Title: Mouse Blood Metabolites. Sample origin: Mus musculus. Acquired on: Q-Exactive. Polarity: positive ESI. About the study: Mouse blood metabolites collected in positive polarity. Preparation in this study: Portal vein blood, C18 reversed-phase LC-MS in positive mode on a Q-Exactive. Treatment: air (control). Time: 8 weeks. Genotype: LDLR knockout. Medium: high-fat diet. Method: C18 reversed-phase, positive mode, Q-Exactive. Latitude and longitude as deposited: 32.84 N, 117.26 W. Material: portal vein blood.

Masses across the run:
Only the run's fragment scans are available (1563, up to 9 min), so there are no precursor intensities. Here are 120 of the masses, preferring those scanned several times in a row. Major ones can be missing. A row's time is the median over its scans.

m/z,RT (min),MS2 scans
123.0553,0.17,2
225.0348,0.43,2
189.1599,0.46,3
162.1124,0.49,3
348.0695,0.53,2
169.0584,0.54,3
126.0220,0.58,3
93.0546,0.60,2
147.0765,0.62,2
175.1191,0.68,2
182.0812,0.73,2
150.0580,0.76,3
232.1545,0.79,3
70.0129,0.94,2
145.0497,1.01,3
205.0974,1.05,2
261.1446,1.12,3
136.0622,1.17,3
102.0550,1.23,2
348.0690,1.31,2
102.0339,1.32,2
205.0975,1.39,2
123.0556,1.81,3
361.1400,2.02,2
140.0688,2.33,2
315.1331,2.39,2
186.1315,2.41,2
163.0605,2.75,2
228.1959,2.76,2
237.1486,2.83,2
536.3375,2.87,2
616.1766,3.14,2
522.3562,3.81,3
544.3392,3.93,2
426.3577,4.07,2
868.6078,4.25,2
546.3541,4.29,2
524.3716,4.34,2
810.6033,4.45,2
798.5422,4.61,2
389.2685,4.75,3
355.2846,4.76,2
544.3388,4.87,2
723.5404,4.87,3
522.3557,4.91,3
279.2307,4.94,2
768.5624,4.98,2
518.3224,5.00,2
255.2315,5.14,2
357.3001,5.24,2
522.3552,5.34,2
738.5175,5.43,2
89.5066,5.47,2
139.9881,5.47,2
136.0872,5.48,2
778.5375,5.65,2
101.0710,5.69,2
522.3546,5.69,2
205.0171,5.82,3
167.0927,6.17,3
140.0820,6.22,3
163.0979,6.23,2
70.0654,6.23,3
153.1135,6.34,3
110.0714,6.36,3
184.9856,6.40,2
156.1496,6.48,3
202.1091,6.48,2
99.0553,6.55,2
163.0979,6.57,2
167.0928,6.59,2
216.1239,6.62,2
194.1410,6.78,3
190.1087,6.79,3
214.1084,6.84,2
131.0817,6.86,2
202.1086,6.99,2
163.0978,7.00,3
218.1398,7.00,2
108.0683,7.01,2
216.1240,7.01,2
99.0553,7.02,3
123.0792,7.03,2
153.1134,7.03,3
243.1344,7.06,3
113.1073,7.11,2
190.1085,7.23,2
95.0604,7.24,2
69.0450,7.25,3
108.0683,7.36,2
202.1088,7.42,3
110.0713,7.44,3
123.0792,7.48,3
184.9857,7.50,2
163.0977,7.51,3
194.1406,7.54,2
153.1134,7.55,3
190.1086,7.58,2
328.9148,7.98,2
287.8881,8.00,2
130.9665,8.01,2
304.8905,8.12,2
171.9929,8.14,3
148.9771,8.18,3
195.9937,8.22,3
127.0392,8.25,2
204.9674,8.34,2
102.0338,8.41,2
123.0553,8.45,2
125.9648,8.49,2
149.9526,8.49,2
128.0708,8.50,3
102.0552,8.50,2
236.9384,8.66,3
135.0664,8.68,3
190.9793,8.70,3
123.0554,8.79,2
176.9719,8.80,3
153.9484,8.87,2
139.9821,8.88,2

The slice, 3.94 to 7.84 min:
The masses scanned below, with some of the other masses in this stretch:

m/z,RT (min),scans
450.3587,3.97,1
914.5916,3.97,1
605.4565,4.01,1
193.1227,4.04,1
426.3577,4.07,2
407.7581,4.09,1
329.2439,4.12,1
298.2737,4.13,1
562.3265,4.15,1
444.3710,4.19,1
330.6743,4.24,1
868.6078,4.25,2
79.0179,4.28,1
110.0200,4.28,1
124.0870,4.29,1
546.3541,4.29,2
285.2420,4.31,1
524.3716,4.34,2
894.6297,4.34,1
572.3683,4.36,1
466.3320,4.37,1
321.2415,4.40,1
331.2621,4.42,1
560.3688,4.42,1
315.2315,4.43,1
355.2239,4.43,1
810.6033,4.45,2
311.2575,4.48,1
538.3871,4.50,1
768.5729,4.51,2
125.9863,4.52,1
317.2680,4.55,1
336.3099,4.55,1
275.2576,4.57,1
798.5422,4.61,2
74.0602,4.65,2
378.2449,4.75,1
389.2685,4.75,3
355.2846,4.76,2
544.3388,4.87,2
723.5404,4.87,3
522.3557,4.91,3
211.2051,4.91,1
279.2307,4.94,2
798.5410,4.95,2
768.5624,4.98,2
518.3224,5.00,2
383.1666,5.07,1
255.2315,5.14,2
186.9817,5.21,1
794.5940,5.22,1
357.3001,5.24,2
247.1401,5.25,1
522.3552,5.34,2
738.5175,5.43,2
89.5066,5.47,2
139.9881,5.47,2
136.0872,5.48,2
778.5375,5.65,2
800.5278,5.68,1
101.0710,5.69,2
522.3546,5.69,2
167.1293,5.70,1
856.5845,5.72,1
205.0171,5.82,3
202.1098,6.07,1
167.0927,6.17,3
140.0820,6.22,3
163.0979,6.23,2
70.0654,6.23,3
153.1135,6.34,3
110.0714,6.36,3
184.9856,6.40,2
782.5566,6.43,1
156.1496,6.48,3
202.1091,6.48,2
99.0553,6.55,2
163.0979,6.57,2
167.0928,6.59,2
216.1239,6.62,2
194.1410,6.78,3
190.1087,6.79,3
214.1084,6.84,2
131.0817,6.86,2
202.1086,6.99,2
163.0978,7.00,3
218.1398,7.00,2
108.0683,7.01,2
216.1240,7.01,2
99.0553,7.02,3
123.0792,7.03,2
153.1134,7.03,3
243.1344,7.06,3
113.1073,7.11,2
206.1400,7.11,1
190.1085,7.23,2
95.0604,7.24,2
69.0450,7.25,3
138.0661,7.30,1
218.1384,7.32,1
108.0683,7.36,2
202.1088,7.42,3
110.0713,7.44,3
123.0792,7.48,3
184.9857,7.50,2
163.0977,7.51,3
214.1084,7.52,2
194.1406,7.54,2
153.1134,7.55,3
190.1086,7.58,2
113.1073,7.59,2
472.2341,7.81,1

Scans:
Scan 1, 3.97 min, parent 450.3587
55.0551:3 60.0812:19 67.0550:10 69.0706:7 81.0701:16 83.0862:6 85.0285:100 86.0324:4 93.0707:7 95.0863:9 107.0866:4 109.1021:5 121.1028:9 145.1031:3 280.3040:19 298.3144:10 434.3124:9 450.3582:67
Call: The ion is C27H48NO4+. Likely class: Fatty Acyls.
Assigned peaks: 450.3582 C27H48NO4+ precursor | 109.1021 C8H13+ | 95.0863 C7H11+ | 93.0707 C7H9+ | 85.0285 C4H5O2+ | 83.0862 C6H11+ | 81.0701 C6H9+ | 69.0706 C5H9+ | 67.0550 C5H7+ | 60.0812 C3H10N+

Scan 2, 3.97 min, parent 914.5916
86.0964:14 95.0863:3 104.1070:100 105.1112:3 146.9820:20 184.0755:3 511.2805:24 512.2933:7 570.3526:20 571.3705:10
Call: By mass alone: 104.1070 C5H14NO+, 86.0964 C5H12N+. Often a marker: 104.1070 (choline); isomers are possible. No confident formula. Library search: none.

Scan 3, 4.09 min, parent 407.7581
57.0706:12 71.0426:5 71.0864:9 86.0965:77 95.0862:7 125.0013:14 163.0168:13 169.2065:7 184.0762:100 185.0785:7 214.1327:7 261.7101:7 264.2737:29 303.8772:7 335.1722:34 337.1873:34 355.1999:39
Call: By mass alone: 95.0862 C7H11+, 86.0965 C5H12N+, 71.0864 C5H11+, 57.0706 C4H9+. No confident formula. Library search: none.

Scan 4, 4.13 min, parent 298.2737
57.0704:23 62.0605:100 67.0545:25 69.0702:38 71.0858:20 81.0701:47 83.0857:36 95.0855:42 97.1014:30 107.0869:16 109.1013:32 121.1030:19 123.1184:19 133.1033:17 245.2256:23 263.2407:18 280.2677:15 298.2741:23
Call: Lipid: NAE 16:1 (C18H35NO2, [M+H]+).
Assigned peaks: 298.2741 C18H36NO2+ precursor | 245.2256 C18H29+ (loss of 2 H2O + NH3) | 109.1013 C8H13+ | 97.1014 C7H13+ | 95.0855 C7H11+ | 83.0857 C6H11+ | 81.0701 C6H9+ | 71.0858 C5H11+ | 69.0702 C5H9+ | 67.0545 C5H7+ | 62.0605 C2H8NO+ | 57.0704 C4H9+

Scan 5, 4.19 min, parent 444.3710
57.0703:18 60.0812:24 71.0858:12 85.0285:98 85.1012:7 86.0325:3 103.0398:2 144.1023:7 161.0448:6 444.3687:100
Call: Ion formula probably C25H50NO5+.
Assigned peaks: 444.3687 C25H50NO5+ precursor | 161.0448 C6H9O5+ | 144.1023 C7H14NO2+ | 85.1012 C6H13+ | 85.0285 C4H5O2+ | 71.0858 C5H11+ | 60.0812 C3H10N+ | 57.0703 C4H9+
Chance of each structure for C25H49NO5 [M+H]+: CCCCCCCCCCCCCCCCOCC(=O)OC(CC(=O)[O-])C[N+](C)(C)C (in silico) (0.20) | something else (0.80)

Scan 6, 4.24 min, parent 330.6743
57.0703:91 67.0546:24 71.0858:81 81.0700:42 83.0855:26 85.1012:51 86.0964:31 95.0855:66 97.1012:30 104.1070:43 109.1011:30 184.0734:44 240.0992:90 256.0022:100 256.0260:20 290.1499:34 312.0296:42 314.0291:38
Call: By mass alone: 109.1011 C8H13+, 104.1070 C5H14NO+, 97.1012 C7H13+, 95.0855 C7H11+, 86.0964 C5H12N+, 85.1012 C6H13+, 83.0855 C6H11+, 81.0700 C6H9+, 71.0858 C5H11+, 67.0546 C5H7+, 57.0703 C4H9+. Often a marker: 104.1070 (choline); isomers are possible. No confident formula. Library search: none.

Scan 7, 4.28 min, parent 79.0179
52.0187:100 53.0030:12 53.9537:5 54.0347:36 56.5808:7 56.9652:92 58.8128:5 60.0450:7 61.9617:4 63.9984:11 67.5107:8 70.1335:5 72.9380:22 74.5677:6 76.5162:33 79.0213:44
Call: Ion formula probably C5H3O+. Possibly formed in the source. Much of the strong signal is not assigned to this ion.

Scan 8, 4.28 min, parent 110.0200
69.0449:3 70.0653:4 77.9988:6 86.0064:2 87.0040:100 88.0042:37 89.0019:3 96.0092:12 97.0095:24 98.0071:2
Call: Reads as inorganic or metal-containing ion.

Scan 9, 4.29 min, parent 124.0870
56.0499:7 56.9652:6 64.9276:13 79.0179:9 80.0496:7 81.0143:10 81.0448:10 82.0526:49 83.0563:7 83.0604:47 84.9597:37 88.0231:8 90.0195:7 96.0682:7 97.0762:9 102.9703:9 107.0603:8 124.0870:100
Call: Ion formula probably C6H10N3+.
Assigned peaks: 124.0870 C6H10N3+ precursor | 107.0603 C6H7N2+ (loss of NH3) | 97.0762 C5H9N2+ (loss of HCN) | 83.0604 C4H7N2+ (loss of C2H3N) | 81.0448 C4H5N2+ (loss of C2H5N) | 80.0496 C5H6N+ (loss of CH4N2) | 56.0499 C3H6N+ (loss of C3H4N2)

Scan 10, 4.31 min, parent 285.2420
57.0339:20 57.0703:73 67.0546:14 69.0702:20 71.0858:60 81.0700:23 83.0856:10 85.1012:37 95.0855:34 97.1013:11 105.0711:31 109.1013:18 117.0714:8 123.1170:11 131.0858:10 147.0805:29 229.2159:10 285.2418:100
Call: The ion is C17H33O3+. Likely class: Glycerolipids.
Assigned peaks: 285.2418 C17H33O3+ precursor | 229.2159 C14H29O2+ (loss of C3H4O) | 131.0858 C10H11+ | 123.1170 C9H15+ | 109.1013 C8H13+ | 105.0711 C8H9+ | 97.1013 C7H13+ | 95.0855 C7H11+ | 85.1012 C6H13+ | 83.0856 C6H11+ | 81.0700 C6H9+ | 71.0858 C5H11+ | 69.0702 C5H9+ | 67.0546 C5H7+ | 57.0703 C4H9+ | 57.0339 C3H5O+

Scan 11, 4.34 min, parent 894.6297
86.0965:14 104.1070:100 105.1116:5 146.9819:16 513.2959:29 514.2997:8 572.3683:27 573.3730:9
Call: By mass alone: 104.1070 C5H14NO+, 86.0965 C5H12N+. Often a marker: 104.1070 (choline); isomers are possible. No confident formula. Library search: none.

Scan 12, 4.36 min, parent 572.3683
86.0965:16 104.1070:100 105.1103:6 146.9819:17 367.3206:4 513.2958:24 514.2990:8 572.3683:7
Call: The ion is C28H56NNaO7P+. Likely class: Glycerophospholipids.
Assigned peaks: 572.3683 C28H56NNaO7P+ precursor | 513.2958 C25H47NaO7P+ (loss of C3H9N) | 146.9819 C2H5NaO4P+ | 104.1070 C5H14NO+ | 86.0965 C5H12N+

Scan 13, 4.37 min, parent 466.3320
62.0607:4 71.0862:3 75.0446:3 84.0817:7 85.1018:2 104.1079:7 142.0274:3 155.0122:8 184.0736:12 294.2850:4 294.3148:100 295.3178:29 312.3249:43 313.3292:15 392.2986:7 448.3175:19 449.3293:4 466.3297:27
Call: Ion C23H49NO6P+, likely [M+H]+ of C23H48NO6P; structure open. Likely class: Glycerophospholipids.
Assigned peaks: 466.3297 C23H49NO6P+ precursor | 448.3175 C23H47NO5P+ (loss of H2O) | 312.3249 C20H42NO+ | 294.3148 C20H40N+ | 184.0736 C5H15NO4P+ | 104.1079 C5H14NO+ | 84.0817 C5H10N+
Chance of each structure for C23H48NO6P [M+H]+: CCCCCCCCC=CCCCCCCCCNCCOP(=O)(O)OCC(O)CO (in silico) (0.09) | something else (0.91)

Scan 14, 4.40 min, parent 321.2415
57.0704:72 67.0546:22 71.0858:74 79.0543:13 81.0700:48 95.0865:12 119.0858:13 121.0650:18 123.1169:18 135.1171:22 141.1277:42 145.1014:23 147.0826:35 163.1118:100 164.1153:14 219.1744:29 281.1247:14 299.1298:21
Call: Ion formula probably C18H34NaO3+. Another ion of the same compound would help confirm this.
Assigned peaks: 219.1744 C15H23O+ | 163.1118 C11H15O+ | 145.1014 C11H13+ | 141.1277 C9H17O+ | 135.1171 C10H15+ | 123.1169 C9H15+ | 121.0650 C8H9O+ | 119.0858 C9H11+ | 95.0865 C7H11+ | 81.0700 C6H9+ | 79.0543 C6H7+ | 71.0858 C5H11+ | 67.0546 C5H7+ | 57.0704 C4H9+

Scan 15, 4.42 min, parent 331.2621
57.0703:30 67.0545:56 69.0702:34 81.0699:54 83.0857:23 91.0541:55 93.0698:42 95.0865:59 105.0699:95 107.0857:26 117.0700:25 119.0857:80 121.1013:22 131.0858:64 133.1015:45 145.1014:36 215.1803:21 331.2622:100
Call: Ion C22H35O2+, likely [M+H]+ of C22H34O2; structure open. Likely class: Fatty Acyls.
Assigned peaks: 331.2622 C22H35O2+ precursor | 215.1803 C16H23+ | 145.1014 C11H13+ | 133.1015 C10H13+ | 131.0858 C10H11+ | 121.1013 C9H13+ | 119.0857 C9H11+ | 117.0700 C9H9+ | 107.0857 C8H11+ | 105.0699 C8H9+ | 95.0865 C7H11+ | 93.0698 C7H9+ | 91.0541 C7H7+ | 83.0857 C6H11+ | 81.0699 C6H9+ | 69.0702 C5H9+ | 67.0545 C5H7+ | 57.0703 C4H9+

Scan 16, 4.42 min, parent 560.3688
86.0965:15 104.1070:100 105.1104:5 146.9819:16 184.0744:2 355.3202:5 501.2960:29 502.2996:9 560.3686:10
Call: Tentatively the lipid LPC 19:0 (C27H56NO7P, [M+Na]+).
Assigned peaks: 560.3686 C27H56NNaO7P+ precursor | 501.2960 C24H47NaO7P+ (loss of C3H9N) | 355.3202 C22H43O3+ | 146.9819 C2H5NaO4P+ | 104.1070 C5H14NO+ | 86.0965 C5H12N+

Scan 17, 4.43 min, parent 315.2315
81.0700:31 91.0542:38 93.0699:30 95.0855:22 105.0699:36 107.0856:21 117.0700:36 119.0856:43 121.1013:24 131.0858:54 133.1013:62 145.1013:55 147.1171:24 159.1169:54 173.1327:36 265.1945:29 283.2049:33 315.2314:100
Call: Tentatively the lipid FA 20:5;O methyl ester (C21H32O3, [M+H-H2O]+).
Assigned peaks: 315.2314 C21H31O2+ precursor | 283.2049 C20H27O+ (loss of CH4O) | 265.1945 C20H25+ | 173.1327 C13H17+ | 159.1169 C12H15+ | 147.1171 C11H15+ | 145.1013 C11H13+ | 133.1013 C10H13+ | 131.0858 C10H11+ | 121.1013 C9H13+ | 119.0856 C9H11+ | 117.0700 C9H9+ | 107.0856 C8H11+ | 105.0699 C8H9+ | 95.0855 C7H11+ | 93.0699 C7H9+ | 91.0542 C7H7+ | 81.0700 C6H9+

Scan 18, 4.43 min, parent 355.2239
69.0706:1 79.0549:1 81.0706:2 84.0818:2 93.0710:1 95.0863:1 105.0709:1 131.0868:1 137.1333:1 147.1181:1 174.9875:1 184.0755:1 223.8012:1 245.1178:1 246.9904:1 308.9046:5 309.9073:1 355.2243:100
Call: By mass alone: 137.1333 C10H17+, 105.0709 C8H9+, 95.0863 C7H11+, 93.0710 C7H9+, 84.0818 C5H10N+, 81.0706 C6H9+, 79.0549 C6H7+, 69.0706 C5H9+. Often a marker: 84.0818 (lysine or pipecolate immonium); isomers are possible. No confident formula. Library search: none.

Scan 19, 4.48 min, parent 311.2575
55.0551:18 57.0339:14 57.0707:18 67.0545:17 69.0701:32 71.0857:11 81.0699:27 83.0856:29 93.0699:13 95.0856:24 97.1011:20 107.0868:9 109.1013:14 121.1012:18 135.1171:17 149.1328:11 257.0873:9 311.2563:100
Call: Tentatively the lipid MG 16:1 (C19H36O4, [M+H-H2O]+).
Assigned peaks: 311.2563 C19H35O3+ precursor | 149.1328 C11H17+ | 135.1171 C10H15+ | 121.1012 C9H13+ | 109.1013 C8H13+ | 97.1011 C7H13+ | 95.0856 C7H11+ | 93.0699 C7H9+ | 83.0856 C6H11+ | 81.0699 C6H9+ | 71.0857 C5H11+ | 69.0701 C5H9+ | 67.0545 C5H7+ | 57.0707 C4H9+ | 57.0339 C3H5O+ | 55.0551 C4H7+

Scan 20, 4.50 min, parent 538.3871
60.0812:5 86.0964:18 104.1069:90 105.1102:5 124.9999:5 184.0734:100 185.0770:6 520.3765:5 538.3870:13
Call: Appears at about the same time as scan 16, and together they fit one molecule, C27H56NO7P, as [M+Na]+ there and [M+H]+ here. LPC 19:0, C27H56NO7P, [M+H]+; lysophosphatidylcholine by its class-specific fragments. The spectrum gives chain length, not branching or attachment site.
Assigned peaks: 538.3870 C27H57NO7P+ precursor | 520.3765 C27H55NO6P+ (loss of H2O) | 184.0734 C5H15NO4P+ | 124.9999 C2H6O4P+ | 104.1069 C5H14NO+ | 86.0964 C5H12N+ | 60.0812 C3H10N+

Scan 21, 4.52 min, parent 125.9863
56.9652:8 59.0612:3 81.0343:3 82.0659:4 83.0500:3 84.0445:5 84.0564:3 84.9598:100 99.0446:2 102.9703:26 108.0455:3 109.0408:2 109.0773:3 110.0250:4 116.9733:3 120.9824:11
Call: Reads as calcium adduct ion (CaC3H4NO2+).

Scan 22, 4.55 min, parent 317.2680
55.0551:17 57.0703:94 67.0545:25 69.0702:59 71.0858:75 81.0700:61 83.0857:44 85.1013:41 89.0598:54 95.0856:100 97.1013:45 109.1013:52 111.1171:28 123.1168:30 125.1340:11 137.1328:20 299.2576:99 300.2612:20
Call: Tentatively the lipid MG 15:0 (C18H36O4, [M+H]+).
Assigned peaks: 299.2576 C18H35O3+ (loss of H2O) | 137.1328 C10H17+ | 123.1168 C9H15+ | 111.1171 C8H15+ | 109.1013 C8H13+ | 97.1013 C7H13+ | 95.0856 C7H11+ | 85.1013 C6H13+ | 83.0857 C6H11+ | 81.0700 C6H9+ | 71.0858 C5H11+ | 69.0702 C5H9+ | 67.0545 C5H7+ | 57.0703 C4H9+ | 55.0551 C4H7+

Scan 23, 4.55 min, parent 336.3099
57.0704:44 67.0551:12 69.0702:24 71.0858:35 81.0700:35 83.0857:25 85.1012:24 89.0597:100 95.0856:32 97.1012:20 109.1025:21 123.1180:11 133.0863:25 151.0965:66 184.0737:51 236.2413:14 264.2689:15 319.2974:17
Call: By mass alone: 123.1180 C9H15+, 97.1012 C7H13+, 95.0856 C7H11+, 89.0597 C4H9O2+, 85.1012 C6H13+, 83.0857 C6H11+, 81.0700 C6H9+, 71.0858 C5H11+, 69.0702 C5H9+, 67.0551 C5H7+, 57.0704 C4H9+. Often a marker: 89.0597 (polyethylene glycol unit); isomers are possible. No confident formula. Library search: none.

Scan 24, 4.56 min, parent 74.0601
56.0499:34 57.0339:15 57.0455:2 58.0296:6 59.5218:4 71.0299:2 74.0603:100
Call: Ion C3H8NO+, likely [M+H]+ of C3H7NO; structure open.
Assigned peaks: 74.0603 C3H8NO+ precursor | 58.0296 C2H4NO+ (loss of CH4) | 57.0339 C3H5O+ (loss of NH3) | 56.0499 C3H6N+ (loss of H2O)
Chance of each structure for C3H7NO [M+H]+: Aminoacetone, CC(=O)CN (0.31) | something else (0.69)

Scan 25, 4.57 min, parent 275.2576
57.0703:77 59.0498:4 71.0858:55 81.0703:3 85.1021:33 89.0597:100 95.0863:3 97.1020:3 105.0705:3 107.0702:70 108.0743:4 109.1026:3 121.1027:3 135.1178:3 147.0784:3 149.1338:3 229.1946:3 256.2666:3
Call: Likely 2-(2-dodecoxyethoxy)ethanol, CCCCCCCCCCCCOCCOCCO or a close isomer (C16H34O3, [M+H]+). Likely class: Organooxygen compounds.
Assigned peaks: 107.0702 C4H11O3+ | 85.1021 C6H13+ | 71.0858 C5H11+ | 59.0498 C3H7O+ | 57.0703 C4H9+

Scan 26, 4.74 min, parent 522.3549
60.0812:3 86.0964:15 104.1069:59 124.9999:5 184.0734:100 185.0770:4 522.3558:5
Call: Lipid: LPC 18:1 (C26H52NO7P, [M+H]+).
Assigned peaks: 522.3558 C26H53NO7P+ precursor | 184.0734 C5H15NO4P+ | 124.9999 C2H6O4P+ | 104.1069 C5H14NO+ | 86.0964 C5H12N+

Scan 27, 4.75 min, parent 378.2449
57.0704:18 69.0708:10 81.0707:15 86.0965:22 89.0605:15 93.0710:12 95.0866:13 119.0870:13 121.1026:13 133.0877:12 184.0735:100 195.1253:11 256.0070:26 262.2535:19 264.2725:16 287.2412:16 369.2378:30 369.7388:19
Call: By mass alone: 95.0866 C7H11+, 93.0710 C7H9+, 89.0605 C4H9O2+, 86.0965 C5H12N+, 81.0707 C6H9+, 69.0708 C5H9+, 57.0704 C4H9+. No confident formula. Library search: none.

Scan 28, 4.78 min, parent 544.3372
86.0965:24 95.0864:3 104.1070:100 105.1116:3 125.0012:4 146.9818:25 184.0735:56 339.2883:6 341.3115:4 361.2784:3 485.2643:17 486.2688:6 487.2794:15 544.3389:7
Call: Elutes with scan 26, and together they fit one molecule, C26H52NO7P, as [M+H]+ there and [M+Na]+ here. Level 3: C26H52NO7P | [M+Na]+ | LPC 18:1 or isomer. Compound class: lysophosphatidylcholine.
Assigned peaks: 544.3389 C26H52NNaO7P+ precursor | 485.2643 C23H43NaO7P+ (loss of C3H9N) | 146.9818 C2H5NaO4P+ | 104.1070 C5H14NO+ | 95.0864 C7H11+ | 86.0965 C5H12N+

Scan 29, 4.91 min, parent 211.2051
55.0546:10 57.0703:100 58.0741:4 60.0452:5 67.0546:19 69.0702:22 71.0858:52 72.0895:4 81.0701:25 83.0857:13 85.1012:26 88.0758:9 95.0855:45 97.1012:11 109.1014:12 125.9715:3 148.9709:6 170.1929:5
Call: [M+H-H2O]+ of C14H28O2; a weak lead is Myristic acid, CCCCCCCCCCCCCC(=O)O or something close to it. Likely class: Fatty Acyls.
Assigned peaks: 109.1014 C8H13+ | 97.1012 C7H13+ | 95.0855 C7H11+ | 85.1012 C6H13+ | 83.0857 C6H11+ | 81.0701 C6H9+ | 71.0858 C5H11+ | 69.0702 C5H9+ | 67.0546 C5H7+ | 57.0703 C4H9+ | 55.0546 C4H7+

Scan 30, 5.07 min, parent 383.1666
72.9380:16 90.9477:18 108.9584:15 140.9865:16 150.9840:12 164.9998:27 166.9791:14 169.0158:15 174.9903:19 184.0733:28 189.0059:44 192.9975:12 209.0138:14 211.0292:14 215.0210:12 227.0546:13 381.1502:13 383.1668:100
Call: Reads as iron adduct ion (FeC14H35N2O4S+). This scan alone may not settle the call.

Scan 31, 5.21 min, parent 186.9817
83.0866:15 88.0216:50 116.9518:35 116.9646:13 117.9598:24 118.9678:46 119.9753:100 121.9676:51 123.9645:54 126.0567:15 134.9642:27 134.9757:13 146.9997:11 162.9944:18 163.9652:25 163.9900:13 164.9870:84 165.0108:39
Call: Reads as inorganic or metal-containing ion.

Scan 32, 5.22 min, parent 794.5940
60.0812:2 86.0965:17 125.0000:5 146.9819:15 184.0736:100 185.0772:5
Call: Tentatively the lipid PC O-34:1;O3 (C42H84NO10P, [M+H]+).
Assigned peaks: 184.0736 C5H15NO4P+ | 125.0000 C2H6O4P+ | 86.0965 C5H12N+

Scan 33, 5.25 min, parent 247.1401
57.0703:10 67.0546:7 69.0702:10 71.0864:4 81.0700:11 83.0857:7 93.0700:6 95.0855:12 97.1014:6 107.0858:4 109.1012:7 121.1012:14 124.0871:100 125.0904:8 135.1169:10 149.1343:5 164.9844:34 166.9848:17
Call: By mass alone: 135.1169 C10H15+, 121.1012 C9H13+, 109.1012 C8H13+, 97.1014 C7H13+, 95.0855 C7H11+, 93.0700 C7H9+, 83.0857 C6H11+, 81.0700 C6H9+, 69.0702 C5H9+, 67.0546 C5H7+, 57.0703 C4H9+. No confident formula. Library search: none.

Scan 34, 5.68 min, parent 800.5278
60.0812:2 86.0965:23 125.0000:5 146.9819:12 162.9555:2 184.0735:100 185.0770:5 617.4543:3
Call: Ion formula probably C44H76NNaO8P+. Likely class: Glycerophospholipids.
Assigned peaks: 146.9819 C2H5NaO4P+ | 86.0965 C5H12N+

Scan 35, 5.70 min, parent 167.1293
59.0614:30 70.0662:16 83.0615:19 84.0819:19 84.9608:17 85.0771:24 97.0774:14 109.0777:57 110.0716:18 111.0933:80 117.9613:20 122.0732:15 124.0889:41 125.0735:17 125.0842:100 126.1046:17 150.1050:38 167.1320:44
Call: The ion is C8H15N4+. This scan alone may not settle the call. Much of the strong signal is not assigned to this ion.

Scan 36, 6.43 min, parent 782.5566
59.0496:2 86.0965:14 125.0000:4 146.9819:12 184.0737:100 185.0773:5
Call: Tentatively the lipid PC 36:5 (C44H78NO8P, [M+H]+). The selected precursor is its M+2 isotope peak.

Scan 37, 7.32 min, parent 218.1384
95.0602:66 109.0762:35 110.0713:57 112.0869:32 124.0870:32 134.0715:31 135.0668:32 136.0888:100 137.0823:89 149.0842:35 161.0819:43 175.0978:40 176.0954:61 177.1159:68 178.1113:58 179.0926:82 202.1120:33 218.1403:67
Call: Ion formula probably C11H16N5+. This scan alone may not settle the call.

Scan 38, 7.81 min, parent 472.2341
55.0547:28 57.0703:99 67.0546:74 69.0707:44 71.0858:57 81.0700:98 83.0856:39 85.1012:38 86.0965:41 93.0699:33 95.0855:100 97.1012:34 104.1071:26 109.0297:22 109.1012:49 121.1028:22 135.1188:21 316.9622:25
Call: By mass alone: 109.1012 C8H13+, 104.1071 C5H14NO+, 97.1012 C7H13+, 95.0855 C7H11+, 93.0699 C7H9+, 86.0965 C5H12N+, 85.1012 C6H13+, 83.0856 C6H11+, 81.0700 C6H9+, 71.0858 C5H11+, 69.0707 C5H9+, 67.0546 C5H7+, 57.0703 C4H9+, 55.0547 C4H7+. Often a marker: 104.1071 (choline); isomers are possible. No confident formula. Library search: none.

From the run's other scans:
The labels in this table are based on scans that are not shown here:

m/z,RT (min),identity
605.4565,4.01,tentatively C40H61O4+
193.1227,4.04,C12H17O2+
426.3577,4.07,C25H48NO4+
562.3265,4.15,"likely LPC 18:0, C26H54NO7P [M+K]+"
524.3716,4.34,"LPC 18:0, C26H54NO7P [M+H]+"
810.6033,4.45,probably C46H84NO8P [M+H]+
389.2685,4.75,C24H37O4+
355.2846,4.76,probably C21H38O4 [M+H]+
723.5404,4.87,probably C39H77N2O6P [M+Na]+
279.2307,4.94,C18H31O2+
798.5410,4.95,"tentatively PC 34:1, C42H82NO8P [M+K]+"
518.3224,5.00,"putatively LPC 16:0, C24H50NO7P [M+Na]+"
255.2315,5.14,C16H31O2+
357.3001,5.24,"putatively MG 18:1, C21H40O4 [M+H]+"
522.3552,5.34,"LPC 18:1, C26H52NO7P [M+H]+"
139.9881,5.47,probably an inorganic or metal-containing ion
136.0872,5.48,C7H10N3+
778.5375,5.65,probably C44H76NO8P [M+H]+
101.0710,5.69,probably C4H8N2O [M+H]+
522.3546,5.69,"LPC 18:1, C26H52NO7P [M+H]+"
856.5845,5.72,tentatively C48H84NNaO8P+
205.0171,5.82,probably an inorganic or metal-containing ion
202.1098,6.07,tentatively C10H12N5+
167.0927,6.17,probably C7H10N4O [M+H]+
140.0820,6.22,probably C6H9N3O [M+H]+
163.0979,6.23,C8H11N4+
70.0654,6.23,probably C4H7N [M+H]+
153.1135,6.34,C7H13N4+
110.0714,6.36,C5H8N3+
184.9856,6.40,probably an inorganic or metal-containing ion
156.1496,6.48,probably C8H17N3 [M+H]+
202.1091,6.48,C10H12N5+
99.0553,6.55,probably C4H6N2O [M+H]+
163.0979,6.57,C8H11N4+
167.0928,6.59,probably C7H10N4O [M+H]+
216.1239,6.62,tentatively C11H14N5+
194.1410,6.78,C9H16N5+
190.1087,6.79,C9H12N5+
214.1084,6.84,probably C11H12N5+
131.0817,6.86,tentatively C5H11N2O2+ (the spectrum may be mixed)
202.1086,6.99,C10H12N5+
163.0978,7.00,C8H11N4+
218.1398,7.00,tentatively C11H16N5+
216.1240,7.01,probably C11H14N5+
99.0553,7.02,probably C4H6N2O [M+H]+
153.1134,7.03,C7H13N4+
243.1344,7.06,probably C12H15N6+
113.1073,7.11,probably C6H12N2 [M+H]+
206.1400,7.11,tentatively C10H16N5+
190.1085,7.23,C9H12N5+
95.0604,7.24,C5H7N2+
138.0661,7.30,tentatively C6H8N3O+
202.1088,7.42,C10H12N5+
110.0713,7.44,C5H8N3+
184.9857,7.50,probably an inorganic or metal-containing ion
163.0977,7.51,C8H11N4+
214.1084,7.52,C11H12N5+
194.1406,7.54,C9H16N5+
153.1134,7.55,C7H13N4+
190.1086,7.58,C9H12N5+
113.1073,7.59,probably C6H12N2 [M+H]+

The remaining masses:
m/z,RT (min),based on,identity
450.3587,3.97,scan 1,C27H48NO4+
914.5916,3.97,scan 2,no label
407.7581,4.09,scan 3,no label
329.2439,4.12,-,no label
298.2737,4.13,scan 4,"NAE 16:1, C18H35NO2 [M+H]+"
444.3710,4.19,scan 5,tentatively C25H50NO5+
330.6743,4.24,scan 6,no label
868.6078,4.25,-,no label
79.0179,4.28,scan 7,tentatively C5H3O+ (the spectrum may be mixed)
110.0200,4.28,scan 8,probably an inorganic or metal-containing ion
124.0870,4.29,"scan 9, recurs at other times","tentatively C6H10N3+ (perhaps background, or a peak's tail)"
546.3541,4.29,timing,probably [M+Na]+ of the molecule that gives 524.3716 (LPC 18:0)
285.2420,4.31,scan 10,C17H33O3+
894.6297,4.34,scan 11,no label
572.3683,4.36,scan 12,C28H56NNaO7P+
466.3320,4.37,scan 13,probably C23H48NO6P [M+H]+
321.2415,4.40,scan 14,tentatively C18H34NaO3+
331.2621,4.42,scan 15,probably C22H34O2 [M+H]+
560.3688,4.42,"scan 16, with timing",probably [M+Na]+ of the molecule that gives 538.3871 (LPC 19:0)
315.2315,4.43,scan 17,"tentatively FA 20:5;O methyl ester, C21H32O3 [M+H-H2O]+"
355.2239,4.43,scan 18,no label
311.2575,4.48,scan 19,"tentatively MG 16:1, C19H36O4 [M+H-H2O]+"
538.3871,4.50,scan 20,"LPC 19:0, C27H56NO7P [M+H]+"
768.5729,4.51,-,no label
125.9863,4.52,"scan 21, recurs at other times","probably a calcium adduct ion (perhaps background, or a peak's tail)"
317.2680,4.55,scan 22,"tentatively MG 15:0, C18H36O4 [M+H]+"
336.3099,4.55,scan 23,no label
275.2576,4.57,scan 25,"likely 2-(2-dodecoxyethoxy)ethanol or an isomer, C16H34O3 [M+H]+, usually a lab contaminant"
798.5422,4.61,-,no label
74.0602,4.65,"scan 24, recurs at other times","probably C3H7NO [M+H]+ (perhaps background, or a peak's tail)"
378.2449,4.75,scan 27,no label
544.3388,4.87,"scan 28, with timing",probably [M+Na]+ of the molecule that gives 522.3557 (LPC 18:1)
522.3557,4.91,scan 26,"LPC 18:1, C26H52NO7P [M+H]+"
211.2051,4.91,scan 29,"tentatively Myristic acid or an isomer, C14H28O2 [M+H-H2O]+"
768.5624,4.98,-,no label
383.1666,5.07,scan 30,probably an iron adduct ion
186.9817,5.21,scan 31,probably an inorganic or metal-containing ion
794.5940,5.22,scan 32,"tentatively PC O-34:1;O3, C42H84NO10P [M+H]+"
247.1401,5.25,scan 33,no label
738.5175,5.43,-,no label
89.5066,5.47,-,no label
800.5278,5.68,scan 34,tentatively C44H76NNaO8P+
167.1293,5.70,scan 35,probably C8H15N4+ (the spectrum may be mixed)
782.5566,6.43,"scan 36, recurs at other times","perhaps an isotope peak of C44H79NO8P+ (perhaps background, or a peak's tail)"
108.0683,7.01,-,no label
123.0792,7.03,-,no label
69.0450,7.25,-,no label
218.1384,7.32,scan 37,tentatively C11H16N5+
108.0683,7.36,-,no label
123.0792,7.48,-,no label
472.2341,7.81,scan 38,no label

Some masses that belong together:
- At 4.34 min, 2 masses probably come from one molecule, LPC 18:0 (C26H54NO7P): 524.3716 [M+H]+ and 546.3541 [M+Na]+.
- At 4.50 min, 2 masses probably come from one molecule, LPC 19:0 (C27H56NO7P): 538.3871 [M+H]+ and 560.3688 [M+Na]+.
- At 4.91 min, 2 masses probably come from one molecule, LPC 18:1 (C26H52NO7P): 522.3557 [M+H]+ and 544.3388 [M+Na]+.